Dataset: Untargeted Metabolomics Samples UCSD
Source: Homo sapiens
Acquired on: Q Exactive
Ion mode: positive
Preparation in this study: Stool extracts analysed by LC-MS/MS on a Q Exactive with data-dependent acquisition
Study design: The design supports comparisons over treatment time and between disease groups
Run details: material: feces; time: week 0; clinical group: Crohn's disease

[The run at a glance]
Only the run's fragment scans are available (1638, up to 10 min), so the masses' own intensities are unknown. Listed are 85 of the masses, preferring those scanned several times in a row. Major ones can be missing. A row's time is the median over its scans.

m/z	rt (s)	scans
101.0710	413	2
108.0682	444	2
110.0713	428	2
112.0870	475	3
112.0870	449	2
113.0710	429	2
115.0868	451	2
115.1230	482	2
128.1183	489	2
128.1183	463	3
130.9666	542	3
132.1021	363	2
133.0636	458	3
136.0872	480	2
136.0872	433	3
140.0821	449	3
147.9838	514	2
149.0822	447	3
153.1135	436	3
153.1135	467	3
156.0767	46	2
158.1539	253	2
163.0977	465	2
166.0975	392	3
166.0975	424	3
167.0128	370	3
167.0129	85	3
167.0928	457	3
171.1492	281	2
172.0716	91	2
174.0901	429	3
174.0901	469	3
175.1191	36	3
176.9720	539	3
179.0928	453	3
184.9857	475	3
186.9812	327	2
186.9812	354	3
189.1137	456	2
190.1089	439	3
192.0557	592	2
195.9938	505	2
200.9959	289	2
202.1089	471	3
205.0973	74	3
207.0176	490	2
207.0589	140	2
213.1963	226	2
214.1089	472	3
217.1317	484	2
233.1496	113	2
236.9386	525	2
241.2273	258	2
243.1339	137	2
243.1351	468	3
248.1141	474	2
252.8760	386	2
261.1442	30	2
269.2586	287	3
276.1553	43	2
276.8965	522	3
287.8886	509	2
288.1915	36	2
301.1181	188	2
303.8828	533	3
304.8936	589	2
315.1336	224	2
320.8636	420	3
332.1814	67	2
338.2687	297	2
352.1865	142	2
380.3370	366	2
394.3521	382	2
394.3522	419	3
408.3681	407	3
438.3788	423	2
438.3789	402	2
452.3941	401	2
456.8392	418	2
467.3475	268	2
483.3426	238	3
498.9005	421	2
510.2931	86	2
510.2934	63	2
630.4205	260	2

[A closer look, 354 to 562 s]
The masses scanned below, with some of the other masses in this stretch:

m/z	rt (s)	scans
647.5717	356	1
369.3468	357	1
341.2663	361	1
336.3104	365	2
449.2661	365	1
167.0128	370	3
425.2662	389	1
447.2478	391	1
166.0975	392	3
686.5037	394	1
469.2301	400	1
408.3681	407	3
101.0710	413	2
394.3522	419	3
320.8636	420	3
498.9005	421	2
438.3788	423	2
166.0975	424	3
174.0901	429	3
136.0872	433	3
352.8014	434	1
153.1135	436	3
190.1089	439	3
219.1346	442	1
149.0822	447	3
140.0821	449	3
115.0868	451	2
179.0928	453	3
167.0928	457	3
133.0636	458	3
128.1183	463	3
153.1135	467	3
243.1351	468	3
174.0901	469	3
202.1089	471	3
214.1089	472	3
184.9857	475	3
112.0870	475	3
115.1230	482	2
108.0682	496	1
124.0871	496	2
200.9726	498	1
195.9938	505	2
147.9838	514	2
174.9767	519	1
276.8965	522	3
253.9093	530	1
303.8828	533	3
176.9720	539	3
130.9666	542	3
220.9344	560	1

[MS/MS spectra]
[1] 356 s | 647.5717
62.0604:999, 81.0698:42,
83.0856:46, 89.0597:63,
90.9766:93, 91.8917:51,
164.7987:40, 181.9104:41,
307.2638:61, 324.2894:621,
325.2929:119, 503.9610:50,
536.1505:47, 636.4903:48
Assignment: Tentatively the lipid NAE 18:2 (C20H37NO2, [2M+H]+). This ion alone may not settle the call.
Peak assignments:
- m/z 62.0604 C2H8NO+
- m/z 81.0698 C6H9+
- m/z 83.0856 C6H11+
- m/z 307.2638 C20H35O2+
- m/z 324.2894 C20H38NO2+

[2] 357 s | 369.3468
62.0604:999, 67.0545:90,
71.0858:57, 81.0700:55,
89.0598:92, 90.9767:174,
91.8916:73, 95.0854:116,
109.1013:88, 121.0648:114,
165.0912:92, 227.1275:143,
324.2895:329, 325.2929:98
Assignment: Best ion formula, uncertain: C22H45N2O2+.
Peak assignments:
- m/z 62.0604 C2H8NO+
- m/z 67.0545 C5H7+
- m/z 71.0858 C5H11+
- m/z 81.0700 C6H9+
- m/z 95.0854 C7H11+
- m/z 109.1013 C8H13+
- m/z 121.0648 C8H9O+
- m/z 165.0912 C10H13O2+
- m/z 324.2895 C20H38NO2+ (loss of C2H7N)

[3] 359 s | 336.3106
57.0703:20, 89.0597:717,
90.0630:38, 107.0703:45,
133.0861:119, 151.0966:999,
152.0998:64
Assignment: [M+NH4]+ of C18H38O4; probably Triethylene Glycol Monododecyl Ether, CCCCCCCCCCCCOCCOCCOCCO or a near isomer. Likely class: Organooxygen compounds.
Peak assignments:
- m/z 107.0703 C4H11O3+
- m/z 151.0966 C6H15O4+

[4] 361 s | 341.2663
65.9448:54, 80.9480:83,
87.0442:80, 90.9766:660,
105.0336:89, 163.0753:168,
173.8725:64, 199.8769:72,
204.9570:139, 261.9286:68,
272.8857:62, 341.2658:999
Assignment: Appears at about the same time as scan 3, and together they fit one molecule, C18H38O4, as [M+NH4]+ there and [M+Na]+ here. So this ion is probably C18H38NaO4+.

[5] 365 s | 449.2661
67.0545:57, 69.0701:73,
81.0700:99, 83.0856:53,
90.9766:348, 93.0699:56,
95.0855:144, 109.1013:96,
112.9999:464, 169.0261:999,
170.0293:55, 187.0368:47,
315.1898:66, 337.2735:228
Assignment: Tentatively CCCCCC=CCC=CCCCCCCCC(=O)OCC(O)COP(=O)(O)OC or a related isomer (C22H41O7P, [M+H]+).
Peak assignments:
- m/z 67.0545 C5H7+
- m/z 69.0701 C5H9+
- m/z 81.0700 C6H9+
- m/z 83.0856 C6H11+
- m/z 93.0699 C7H9+
- m/z 95.0855 C7H11+
- m/z 109.1013 C8H13+
- m/z 112.9999 CH6O4P+
- m/z 169.0261 C4H10O5P+
- m/z 187.0368 C4H12O6P+
- m/z 337.2735 C21H37O3+

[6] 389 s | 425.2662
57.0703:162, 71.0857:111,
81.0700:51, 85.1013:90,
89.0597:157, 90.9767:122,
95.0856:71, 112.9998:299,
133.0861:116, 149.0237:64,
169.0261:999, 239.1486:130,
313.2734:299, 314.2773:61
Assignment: Tentatively CCCCCCCCCCCCCCCC(=O)OCC(O)COP(=O)(O)OC or a related isomer (C20H41O7P, [M+H]+). Likely class: Glycerophospholipids.
Peak assignments:
- m/z 57.0703 C4H9+
- m/z 71.0857 C5H11+
- m/z 81.0700 C6H9+
- m/z 85.1013 C6H13+
- m/z 89.0597 C4H9O2+
- m/z 95.0856 C7H11+
- m/z 112.9998 CH6O4P+
- m/z 133.0861 C6H13O3+
- m/z 149.0237 C8H5O3+
- m/z 169.0261 C4H10O5P+
- m/z 313.2734 C19H37O3+

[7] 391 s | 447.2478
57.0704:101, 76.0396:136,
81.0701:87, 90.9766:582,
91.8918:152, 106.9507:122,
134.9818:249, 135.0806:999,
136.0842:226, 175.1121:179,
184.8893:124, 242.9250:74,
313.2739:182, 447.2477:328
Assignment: Comes out with scan 6, and together they fit one molecule, C20H41O7P, as [M+H]+ there and [M+Na]+ here. That would make the ion C20H41NaO7P+.
Peak assignments:
- m/z 57.0704 C4H9+
- m/z 81.0701 C6H9+
- m/z 134.9818 CH5NaO4P+
- m/z 135.0806 C9H11O+
- m/z 175.1121 C12H15O+
- m/z 313.2739 C19H37O3+
- m/z 447.2477 precursor

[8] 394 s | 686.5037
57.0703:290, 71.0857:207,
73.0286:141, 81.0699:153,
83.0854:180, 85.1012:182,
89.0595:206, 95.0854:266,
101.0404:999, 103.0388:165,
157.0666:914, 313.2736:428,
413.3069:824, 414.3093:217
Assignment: Best ion formula, uncertain: C34H72NO12+. This scan alone may not settle the call.

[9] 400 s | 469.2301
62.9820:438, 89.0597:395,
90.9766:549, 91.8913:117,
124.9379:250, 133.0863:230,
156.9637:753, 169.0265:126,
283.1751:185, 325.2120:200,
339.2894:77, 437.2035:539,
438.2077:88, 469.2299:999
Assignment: Best ion formula, uncertain: C22H29N8O4+. The call may need more than this one scan.

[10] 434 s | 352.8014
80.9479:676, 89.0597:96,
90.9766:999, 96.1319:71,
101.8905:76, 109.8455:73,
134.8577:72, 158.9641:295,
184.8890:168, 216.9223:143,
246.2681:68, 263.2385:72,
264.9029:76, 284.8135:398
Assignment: Reads as inorganic or metal-containing ion.

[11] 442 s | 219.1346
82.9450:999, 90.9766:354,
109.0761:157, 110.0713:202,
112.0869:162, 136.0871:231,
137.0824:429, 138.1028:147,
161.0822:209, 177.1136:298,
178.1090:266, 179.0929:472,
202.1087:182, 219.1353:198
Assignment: Best ion formula, uncertain: C10H15N6+. This scan alone may not settle the call.
Peak assignments:
- m/z 109.0761 C6H9N2+
- m/z 110.0713 C5H8N3+
- m/z 112.0869 C5H10N3+
- m/z 136.0871 C7H10N3+ (loss of C3H5N3)
- m/z 137.0824 C6H9N4+ (loss of C4H6N2)
- m/z 138.1028 C7H12N3+ (loss of C3H3N3)
- m/z 161.0822 C8H9N4+ (loss of C2H6N2)
- m/z 178.1090 C8H12N5+ (loss of C2H3N)
- m/z 202.1087 C10H12N5+ (loss of NH3)
- m/z 219.1353 precursor

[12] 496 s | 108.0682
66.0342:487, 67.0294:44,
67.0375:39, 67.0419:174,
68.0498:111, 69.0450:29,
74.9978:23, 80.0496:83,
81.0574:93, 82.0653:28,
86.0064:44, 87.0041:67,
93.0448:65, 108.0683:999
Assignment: Mass differences fit HCN to 81.0574. Small ions: 93.0448 C5H5N2+, 80.0496 C5H6N+, 69.0450 C3H5N2+, 68.0498 C4H6N+, 67.0294 C3H3N2+, 66.0342 C4H4N+.

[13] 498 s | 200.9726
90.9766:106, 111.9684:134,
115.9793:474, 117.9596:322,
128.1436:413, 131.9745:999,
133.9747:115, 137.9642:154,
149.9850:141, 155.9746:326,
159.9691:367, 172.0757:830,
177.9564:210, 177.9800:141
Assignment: Reads as inorganic or metal-containing ion.

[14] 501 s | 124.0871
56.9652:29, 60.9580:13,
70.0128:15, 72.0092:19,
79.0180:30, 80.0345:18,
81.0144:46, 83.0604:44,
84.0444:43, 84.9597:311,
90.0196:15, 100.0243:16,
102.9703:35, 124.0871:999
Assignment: Best ion formula, uncertain: C6H10N3+. This scan alone may not settle the call.

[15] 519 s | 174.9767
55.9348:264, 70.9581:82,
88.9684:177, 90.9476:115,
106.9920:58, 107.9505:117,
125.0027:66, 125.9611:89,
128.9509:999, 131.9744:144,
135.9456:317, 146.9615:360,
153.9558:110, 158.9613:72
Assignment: Reads as inorganic or metal-containing ion.

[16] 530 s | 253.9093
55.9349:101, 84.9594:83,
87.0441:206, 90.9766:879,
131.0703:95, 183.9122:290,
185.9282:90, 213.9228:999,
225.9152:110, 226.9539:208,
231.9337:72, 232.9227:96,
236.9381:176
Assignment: Reads as inorganic or metal-containing ion.

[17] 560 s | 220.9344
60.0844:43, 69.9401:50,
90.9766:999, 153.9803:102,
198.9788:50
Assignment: Reads as inorganic or metal-containing ion.

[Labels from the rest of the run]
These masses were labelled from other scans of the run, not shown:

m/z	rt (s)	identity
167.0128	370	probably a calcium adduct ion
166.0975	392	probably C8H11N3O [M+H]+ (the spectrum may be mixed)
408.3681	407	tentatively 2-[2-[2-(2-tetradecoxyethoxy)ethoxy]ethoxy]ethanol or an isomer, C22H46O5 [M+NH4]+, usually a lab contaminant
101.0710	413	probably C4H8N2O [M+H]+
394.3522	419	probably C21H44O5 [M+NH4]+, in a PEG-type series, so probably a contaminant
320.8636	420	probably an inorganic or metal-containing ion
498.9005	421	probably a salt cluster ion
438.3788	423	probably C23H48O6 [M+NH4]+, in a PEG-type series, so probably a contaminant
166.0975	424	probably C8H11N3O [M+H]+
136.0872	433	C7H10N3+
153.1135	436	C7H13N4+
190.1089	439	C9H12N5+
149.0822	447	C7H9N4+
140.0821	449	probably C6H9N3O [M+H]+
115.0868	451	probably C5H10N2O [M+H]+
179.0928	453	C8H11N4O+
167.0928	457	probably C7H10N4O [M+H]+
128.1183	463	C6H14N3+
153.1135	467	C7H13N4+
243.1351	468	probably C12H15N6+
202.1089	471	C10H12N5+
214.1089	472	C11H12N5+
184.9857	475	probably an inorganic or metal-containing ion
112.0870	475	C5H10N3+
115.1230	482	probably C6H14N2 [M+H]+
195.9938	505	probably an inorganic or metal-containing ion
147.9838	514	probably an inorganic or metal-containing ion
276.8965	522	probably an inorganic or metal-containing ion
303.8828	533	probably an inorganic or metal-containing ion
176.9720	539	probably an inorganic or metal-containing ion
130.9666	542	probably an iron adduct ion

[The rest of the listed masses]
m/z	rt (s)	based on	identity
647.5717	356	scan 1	tentatively NAE 18:2, C20H37NO2 [2M+H]+
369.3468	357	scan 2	tentatively C22H45N2O2+
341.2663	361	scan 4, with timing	probably [M+Na]+ of the molecule that gives 336.3104 (likely Triethylene Glycol Monododecyl Ether or an isomer), usually a lab contaminant
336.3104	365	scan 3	likely Triethylene Glycol Monododecyl Ether or an isomer, C18H38O4 [M+NH4]+, usually a lab contaminant
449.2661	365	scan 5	tentatively CCCCCC=CCC=CCCCCCCCC(=O)OCC(O)COP(=O)(O)OC or an isomer, C22H41O7P [M+H]+
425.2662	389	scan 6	tentatively CCCCCCCCCCCCCCCC(=O)OCC(O)COP(=O)(O)OC or an isomer, C20H41O7P [M+H]+
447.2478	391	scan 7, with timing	probably [M+Na]+ of the molecule that gives 425.2662 (tentatively CCCCCCCCCCCCCCCC(=O)OCC(O)COP(=O)(O)OC or an isomer)
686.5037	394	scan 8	tentatively C34H72NO12+
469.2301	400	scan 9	tentatively C22H29N8O4+
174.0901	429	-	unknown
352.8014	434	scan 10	probably an inorganic or metal-containing ion
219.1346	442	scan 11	tentatively C10H15N6+
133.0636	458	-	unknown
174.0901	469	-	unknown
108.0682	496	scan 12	unknown
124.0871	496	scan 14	tentatively C6H10N3+
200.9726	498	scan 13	probably an inorganic or metal-containing ion
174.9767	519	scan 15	probably an inorganic or metal-containing ion
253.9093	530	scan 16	probably an inorganic or metal-containing ion
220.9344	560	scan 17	probably an inorganic or metal-containing ion

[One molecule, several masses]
- At 365 s, 2 masses probably come from one molecule, likely Triethylene Glycol Monododecyl Ether or an isomer (C18H38O4), usually a lab contaminant: 336.3104 [M+NH4]+ and 341.2663 [M+Na]+.
- At 389 s, 2 masses probably come from one molecule, tentatively CCCCCCCCCCCCCCCC(=O)OCC(O)COP(=O)(O)OC or an isomer (C20H41O7P): 425.2662 [M+H]+ and 447.2478 [M+Na]+.